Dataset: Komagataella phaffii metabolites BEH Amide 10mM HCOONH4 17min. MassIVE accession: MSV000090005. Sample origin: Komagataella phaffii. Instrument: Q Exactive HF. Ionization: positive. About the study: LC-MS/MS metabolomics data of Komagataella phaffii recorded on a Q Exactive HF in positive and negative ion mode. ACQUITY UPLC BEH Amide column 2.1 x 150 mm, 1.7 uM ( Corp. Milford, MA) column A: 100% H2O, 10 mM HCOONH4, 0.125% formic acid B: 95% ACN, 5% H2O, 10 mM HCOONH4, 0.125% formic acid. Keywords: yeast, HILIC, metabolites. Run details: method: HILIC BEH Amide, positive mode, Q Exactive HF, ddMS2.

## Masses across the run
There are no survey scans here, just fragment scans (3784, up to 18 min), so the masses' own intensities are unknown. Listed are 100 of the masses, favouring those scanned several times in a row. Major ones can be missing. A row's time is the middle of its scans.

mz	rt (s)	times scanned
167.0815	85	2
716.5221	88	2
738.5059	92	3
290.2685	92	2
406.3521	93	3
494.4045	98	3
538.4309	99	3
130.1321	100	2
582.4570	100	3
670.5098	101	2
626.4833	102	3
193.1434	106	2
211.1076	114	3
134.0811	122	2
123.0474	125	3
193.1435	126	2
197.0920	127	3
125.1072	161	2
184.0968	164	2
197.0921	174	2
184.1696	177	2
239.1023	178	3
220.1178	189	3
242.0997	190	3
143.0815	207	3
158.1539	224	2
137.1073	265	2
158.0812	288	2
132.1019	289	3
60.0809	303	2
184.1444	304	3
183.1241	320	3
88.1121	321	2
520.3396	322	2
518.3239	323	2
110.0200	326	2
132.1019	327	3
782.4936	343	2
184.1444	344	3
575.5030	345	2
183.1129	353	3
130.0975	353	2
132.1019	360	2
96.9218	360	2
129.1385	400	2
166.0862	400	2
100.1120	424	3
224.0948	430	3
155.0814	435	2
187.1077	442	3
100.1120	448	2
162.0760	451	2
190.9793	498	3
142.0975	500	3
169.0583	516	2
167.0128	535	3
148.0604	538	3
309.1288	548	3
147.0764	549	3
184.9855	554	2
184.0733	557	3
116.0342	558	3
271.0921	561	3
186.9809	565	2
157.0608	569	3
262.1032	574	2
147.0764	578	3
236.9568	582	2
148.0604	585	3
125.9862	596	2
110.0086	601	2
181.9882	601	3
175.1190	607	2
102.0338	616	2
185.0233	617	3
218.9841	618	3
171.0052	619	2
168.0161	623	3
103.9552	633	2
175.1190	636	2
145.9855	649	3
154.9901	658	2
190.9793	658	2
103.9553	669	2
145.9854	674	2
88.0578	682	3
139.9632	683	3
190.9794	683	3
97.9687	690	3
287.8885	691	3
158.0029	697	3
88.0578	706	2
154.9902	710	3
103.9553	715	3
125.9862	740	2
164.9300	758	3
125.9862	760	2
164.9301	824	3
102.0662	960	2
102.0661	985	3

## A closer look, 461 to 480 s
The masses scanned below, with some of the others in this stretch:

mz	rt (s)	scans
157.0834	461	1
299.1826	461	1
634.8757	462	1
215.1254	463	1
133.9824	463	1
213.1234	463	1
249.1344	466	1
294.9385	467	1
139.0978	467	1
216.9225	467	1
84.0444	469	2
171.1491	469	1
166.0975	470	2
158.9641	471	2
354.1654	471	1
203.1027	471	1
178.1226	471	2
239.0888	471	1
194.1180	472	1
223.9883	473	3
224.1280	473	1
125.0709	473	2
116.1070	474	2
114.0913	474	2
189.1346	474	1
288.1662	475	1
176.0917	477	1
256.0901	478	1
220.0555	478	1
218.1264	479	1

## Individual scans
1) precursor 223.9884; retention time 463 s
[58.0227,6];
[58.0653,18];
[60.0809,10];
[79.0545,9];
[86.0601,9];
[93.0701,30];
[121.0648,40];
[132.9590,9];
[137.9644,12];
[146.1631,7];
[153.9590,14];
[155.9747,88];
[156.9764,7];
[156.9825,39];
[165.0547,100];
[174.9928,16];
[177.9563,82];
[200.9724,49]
No formula scored well. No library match.

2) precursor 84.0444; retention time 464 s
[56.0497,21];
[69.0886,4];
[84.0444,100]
C4H6NO+; most likely C4H5NO as [M+H]+. No structure assigned. Confidence 0.86.
Peak assignments:
56.0497: C3H6N+ (CO lost)
84.0444: C4H6NO+ (precursor)

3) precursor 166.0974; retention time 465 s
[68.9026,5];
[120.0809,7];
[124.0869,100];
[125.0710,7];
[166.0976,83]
C8H12N3O+; most likely C8H11N3O as [M+H]+. No structure assigned. Confidence 0.85.
Peak assignments:
124.0869: C6H10N3+ (C2H2O lost)
125.0710: C6H9N2O+ (C2H3N lost)
166.0976: C8H12N3O+ (precursor)

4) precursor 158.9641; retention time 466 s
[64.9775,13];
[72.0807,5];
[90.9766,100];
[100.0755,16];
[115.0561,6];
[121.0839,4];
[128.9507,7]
Reads as salt cluster ion. Confidence 0.65.

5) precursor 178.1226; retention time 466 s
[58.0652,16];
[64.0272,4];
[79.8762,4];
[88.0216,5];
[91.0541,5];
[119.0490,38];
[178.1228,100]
Ion formula C11H16NO+; adduct and structure open. Confidence 1.00.
Possible structures for C11H16NO [M]+ (probability):
(3-formylphenyl)methyl-trimethylazanium, C[N+](C)(C)Cc1cccc(C=O)c1, p=0.18
(2-formylphenyl)methyl-trimethylazanium, C[N+](C)(C)Cc1ccccc1C=O, p=0.18
trimethyl(phenacyl)azanium, C[N+](C)(C)CC(=O)c1ccccc1, p=0.16
(4-formylphenyl)methyl-trimethylazanium, C[N+](C)(C)Cc1ccc(C=O)cc1, p=0.04
other, p=0.44
Peak assignments:
58.0652: C3H8N+
91.0541: C7H7+ (C4H9NO lost)
119.0490: C8H7O+ (C3H9N lost)
178.1228: C11H16NO+ (precursor)

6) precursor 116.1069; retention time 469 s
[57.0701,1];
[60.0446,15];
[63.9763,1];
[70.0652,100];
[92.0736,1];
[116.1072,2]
Ion formula C6H14NO+; adduct and structure open. Confidence 0.99.
Peak assignments:
60.0446: C2H6NO+ (C4H8 lost)
70.0652: C4H8N+ (C2H6O lost)
116.1072: C6H14NO+ (precursor)

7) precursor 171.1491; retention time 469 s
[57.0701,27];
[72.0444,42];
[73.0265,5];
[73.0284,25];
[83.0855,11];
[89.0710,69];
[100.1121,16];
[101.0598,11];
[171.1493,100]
C9H19N2O+; most likely C9H18N2O as [M+H]+. No structure assigned. Confidence 0.94.
Possible structures for C9H18N2O [M+H]+ (probability):
3-Cyclohexyl-1,1-dimethylurea, CN(C)C(=O)NC1CCCCC1, p=0.35
other, p=0.65
Peak assignments:
57.0701: C4H9+
72.0444: C3H6NO+ (C6H13N lost)
83.0855: C6H11+ (C3H8N2O lost)
89.0710: C3H9N2O+ (C6H10 lost)
100.1121: C6H14N+ (C3H5NO lost)
171.1493: C9H19N2O+ (precursor)

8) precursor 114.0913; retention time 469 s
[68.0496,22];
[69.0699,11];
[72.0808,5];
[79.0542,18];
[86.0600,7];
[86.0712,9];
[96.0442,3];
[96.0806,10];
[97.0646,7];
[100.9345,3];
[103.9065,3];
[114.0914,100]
C6H12NO+; most likely C6H11NO as [M+H]+. No structure assigned. Confidence 0.72.
Possible structures (probability):
Caprolactam, OC1=NCCCCC1 as [M+H]+, p=0.32
Aminocaproic acid, NCCCCCC(=O)O as [M+H-H2O]+, p=0.04
other, p=0.64
Peak assignments:
68.0496: C4H6N+ (C2H6O lost)
69.0699: C5H9+ (CH3NO lost)
72.0808: C4H10N+ (C2H2O lost)
79.0542: C6H7+ (H2O + NH3 lost)
86.0600: C4H8NO+ (C2H4 lost)
96.0806: C6H10N+ (H2O lost)
97.0646: C6H9O+ (NH3 lost)
114.0914: C6H12NO+ (precursor)

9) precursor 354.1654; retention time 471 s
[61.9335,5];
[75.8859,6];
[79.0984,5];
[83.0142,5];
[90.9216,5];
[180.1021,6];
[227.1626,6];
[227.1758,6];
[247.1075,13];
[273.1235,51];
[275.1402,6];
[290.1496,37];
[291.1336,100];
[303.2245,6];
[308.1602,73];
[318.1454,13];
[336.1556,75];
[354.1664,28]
C16H24N3O6+; most likely C16H23N3O6 as [M+H]+. No structure assigned. Confidence 0.94. Likely class: Carboxylic acids and derivatives.
Peak assignments:
180.1021: C10H14NO2+
247.1075: C13H15N2O3+
273.1235: C15H17N2O3+
290.1496: C15H20N3O3+ (CH2O2 + H2O lost)
291.1336: C15H19N2O4+ (CH5NO2 lost)
308.1602: C15H22N3O4+ (CH2O2 lost)
318.1454: C16H20N3O4+ (2 H2O lost)
336.1556: C16H22N3O5+ (H2O lost)
354.1664: C16H24N3O6+ (precursor)

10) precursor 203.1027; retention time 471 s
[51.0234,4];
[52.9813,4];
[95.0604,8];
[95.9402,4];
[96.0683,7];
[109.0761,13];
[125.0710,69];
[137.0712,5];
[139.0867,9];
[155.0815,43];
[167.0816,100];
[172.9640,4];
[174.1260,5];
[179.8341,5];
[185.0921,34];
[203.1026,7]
C8H15N2O4+; most likely C8H14N2O4 as [M+H]+. No structure assigned. Confidence 0.99. Likely class: Azoles.
Possible structures for C8H14N2O4 [M+H]+ (probability):
Cc1ncc(C(O)C(O)C(O)CO)[nH]1 (in silico), p=0.12
Cn1cnc(C(O)C(O)C(O)CO)c1 (in silico), p=0.03
other, p=0.85
Peak assignments:
95.0604: C5H7N2+
109.0761: C6H9N2+ (C2H6O4 lost)
125.0710: C6H9N2O+ (C2H6O3 lost)
137.0712: C7H9N2O+
139.0867: C7H11N2O+ (CH2O2 + H2O lost)
155.0815: C7H11N2O2+ (CH4O2 lost)
167.0816: C8H11N2O2+ (2 H2O lost)
185.0921: C8H13N2O3+ (H2O lost)
203.1026: C8H15N2O4+ (precursor)

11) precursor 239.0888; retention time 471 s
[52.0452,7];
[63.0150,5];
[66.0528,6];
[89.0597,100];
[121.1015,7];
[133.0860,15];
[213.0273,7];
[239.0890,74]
C10H16NaO5+; most likely C10H16O5 as [M+Na]+. No structure assigned. Another ion of the same compound would help confirm this. Confidence 0.75.
Peak assignments:
89.0597: C4H9O2+
121.1015: C9H13+
133.0860: C6H13O3+
239.0890: C10H16NaO5+ (precursor)

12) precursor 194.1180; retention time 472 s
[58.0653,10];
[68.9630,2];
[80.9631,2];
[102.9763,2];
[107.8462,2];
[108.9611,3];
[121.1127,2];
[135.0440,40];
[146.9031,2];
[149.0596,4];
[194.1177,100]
Best ion formula, uncertain: C11H16NO2+. Confidence 0.75.
Possible structures for C11H15NO2 [M+H]+ (probability):
1,3-Benzodioxolylbutanamine, CCC(N)Cc1ccc2c(c1)OCO2, p=0.12
other, p=0.88
Peak assignments:
58.0653: C3H8N+
135.0440: C8H7O2+ (C3H9N lost)
149.0596: C9H9O2+ (C2H7N lost)
194.1177: C11H16NO2+ (precursor)

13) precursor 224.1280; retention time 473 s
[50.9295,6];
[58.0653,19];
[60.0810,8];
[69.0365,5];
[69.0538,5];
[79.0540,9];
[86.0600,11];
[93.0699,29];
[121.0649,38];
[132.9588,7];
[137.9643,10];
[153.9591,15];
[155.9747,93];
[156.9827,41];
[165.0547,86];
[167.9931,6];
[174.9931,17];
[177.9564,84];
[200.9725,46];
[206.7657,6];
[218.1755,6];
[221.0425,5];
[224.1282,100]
Best ion formula, uncertain: C12H18NO3+. Some main peaks are unassigned, so the spectrum may be mixed.

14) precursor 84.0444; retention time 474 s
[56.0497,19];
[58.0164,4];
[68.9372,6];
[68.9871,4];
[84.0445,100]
C4H6NO+; most likely C4H5NO as [M+H]+. No structure assigned. Confidence 0.90.
Peak assignments:
56.0497: C3H6N+ (CO lost)
84.0445: C4H6NO+ (precursor)

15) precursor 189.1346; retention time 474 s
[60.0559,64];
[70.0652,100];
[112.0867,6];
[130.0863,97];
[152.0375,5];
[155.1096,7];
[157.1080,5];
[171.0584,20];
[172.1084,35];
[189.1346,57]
[M+H]+, C7H16N4O2, COC(=O)C(N)CCCNC(=N)N, Arginine methyl ester [level 2].
Peak assignments:
70.0652: C4H8N+
112.0867: C5H10N3+ (C2H7NO2 lost)
130.0863: C6H12NO2+ (piece *CCCC(N)C(=O)OC)
157.1080: C6H13N4O+ (CH4O lost)
172.1084: C7H14N3O2+ (NH3 lost)
189.1346: C7H17N4O2+ (precursor)

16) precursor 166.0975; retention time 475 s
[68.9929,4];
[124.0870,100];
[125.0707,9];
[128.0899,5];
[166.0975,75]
C8H12N3O+; most likely C8H11N3O as [M+H]+. No structure assigned. Confidence 0.93.
Possible structures for C8H11N3O [M+H]+ (probability):
CC(=O)Nc1cc(C)cc(N)n1 (in silico), p=0.07
CC(=O)Nc1nc(N)ccc1C (in silico), p=0.03
CC(=O)Nc1ccc(C)c(N)n1 (in silico), p=0.03
other, p=0.87
Peak assignments:
124.0870: C6H10N3+ (C2H2O lost)
125.0707: C6H9N2O+ (C2H3N lost)
166.0975: C8H12N3O+ (precursor)

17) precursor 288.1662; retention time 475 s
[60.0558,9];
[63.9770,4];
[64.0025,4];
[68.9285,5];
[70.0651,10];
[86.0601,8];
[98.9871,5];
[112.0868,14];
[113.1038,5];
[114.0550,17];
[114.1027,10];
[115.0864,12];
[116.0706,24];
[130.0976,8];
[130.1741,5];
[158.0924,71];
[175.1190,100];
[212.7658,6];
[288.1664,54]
C11H22N5O4+; most likely C11H21N5O4 as [M+H]+. No structure assigned. Confidence 0.97. Likely class: Carboxylic acids and derivatives.
Peak assignments:
70.0651: C4H8N+
86.0601: C4H8NO+
112.0868: C5H10N3+
114.0550: C5H8NO2+
114.1027: C5H12N3+
115.0864: C5H11N2O+
116.0706: C5H10NO2+
130.0976: C5H12N3O+
158.0924: C6H12N3O2+
175.1190: C6H15N4O2+
288.1664: C11H22N5O4+ (precursor)

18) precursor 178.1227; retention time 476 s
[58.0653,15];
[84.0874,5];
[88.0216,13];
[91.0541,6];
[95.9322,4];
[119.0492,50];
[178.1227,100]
Ion formula C11H16NO+; adduct and structure open. Confidence 1.00.
Possible structures for C11H16NO [M]+ (probability):
(3-formylphenyl)methyl-trimethylazanium, C[N+](C)(C)Cc1cccc(C=O)c1, p=0.17
(2-formylphenyl)methyl-trimethylazanium, C[N+](C)(C)Cc1ccccc1C=O, p=0.17
trimethyl(phenacyl)azanium, C[N+](C)(C)CC(=O)c1ccccc1, p=0.16
(4-formylphenyl)methyl-trimethylazanium, C[N+](C)(C)Cc1ccc(C=O)cc1, p=0.04
other, p=0.46
Peak assignments:
58.0653: C3H8N+
91.0541: C7H7+ (C4H9NO lost)
119.0492: C8H7O+ (C3H9N lost)
178.1227: C11H16NO+ (precursor)

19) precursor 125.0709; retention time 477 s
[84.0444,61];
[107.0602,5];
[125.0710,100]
Ion formula C6H9N2O+; adduct and structure open. Confidence 1.00. Likely class: Diazines.
Peak assignments:
84.0444: C4H6NO+ (C2H3N lost)
107.0602: C6H7N2+ (H2O lost)
125.0710: C6H9N2O+ (precursor)

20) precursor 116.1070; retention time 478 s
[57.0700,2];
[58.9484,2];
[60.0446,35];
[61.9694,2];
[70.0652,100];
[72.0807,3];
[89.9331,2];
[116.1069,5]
Ion formula C6H14NO+; adduct and structure open. Confidence 1.00.
Peak assignments:
60.0446: C2H6NO+ (C4H8 lost)
70.0652: C4H8N+ (C2H6O lost)
116.1069: C6H14NO+ (precursor)

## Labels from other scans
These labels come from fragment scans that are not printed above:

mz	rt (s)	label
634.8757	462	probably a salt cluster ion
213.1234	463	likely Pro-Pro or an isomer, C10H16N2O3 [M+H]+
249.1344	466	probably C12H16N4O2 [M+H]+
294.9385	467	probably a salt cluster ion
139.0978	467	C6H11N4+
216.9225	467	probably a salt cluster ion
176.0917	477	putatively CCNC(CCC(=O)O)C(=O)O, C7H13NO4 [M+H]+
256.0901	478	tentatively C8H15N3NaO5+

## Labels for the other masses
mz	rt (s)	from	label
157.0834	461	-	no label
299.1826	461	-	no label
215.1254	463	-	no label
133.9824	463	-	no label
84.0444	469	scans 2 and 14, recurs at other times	probably C4H5NO [M+H]+ (perhaps background, or a peak's tail)
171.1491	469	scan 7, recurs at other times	probably C9H18N2O [M+H]+ (perhaps background, or a peak's tail)
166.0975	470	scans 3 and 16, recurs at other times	probably C8H11N3O [M+H]+ (perhaps background, or a peak's tail)
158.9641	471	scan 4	probably a salt cluster ion
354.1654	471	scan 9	probably C16H23N3O6 [M+H]+
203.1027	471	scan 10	probably C8H14N2O4 [M+H]+
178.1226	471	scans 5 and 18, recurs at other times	C11H16NO+ (perhaps background, or a peak's tail)
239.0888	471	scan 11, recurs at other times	probably C10H16O5 [M+Na]+ (perhaps background, or a peak's tail)
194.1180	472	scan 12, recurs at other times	tentatively C11H16NO2+ (perhaps background, or a peak's tail)
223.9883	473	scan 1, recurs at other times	no label (perhaps background, or a peak's tail)
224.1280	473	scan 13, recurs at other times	tentatively C12H18NO3+ (the spectrum may be mixed) (perhaps background, or a peak's tail)
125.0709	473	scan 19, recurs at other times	C6H9N2O+ (perhaps background, or a peak's tail)
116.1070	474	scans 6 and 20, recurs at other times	C6H14NO+ (perhaps background, or a peak's tail)
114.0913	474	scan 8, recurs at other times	probably C6H11NO [M+H]+ (perhaps background, or a peak's tail)
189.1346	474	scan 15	putatively Arginine methyl ester, C7H16N4O2 [M+H]+
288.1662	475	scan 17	probably C11H21N5O4 [M+H]+
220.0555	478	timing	probably [M+2Na-H]+ of the molecule that gives 176.0917 (putatively CCNC(CCC(=O)O)C(=O)O)
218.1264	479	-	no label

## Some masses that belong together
- At 477 s, 2 masses probably come from one molecule, putatively CCNC(CCC(=O)O)C(=O)O (C7H13NO4): 176.0917 [M+H]+ and 220.0555 [M+2Na-H]+.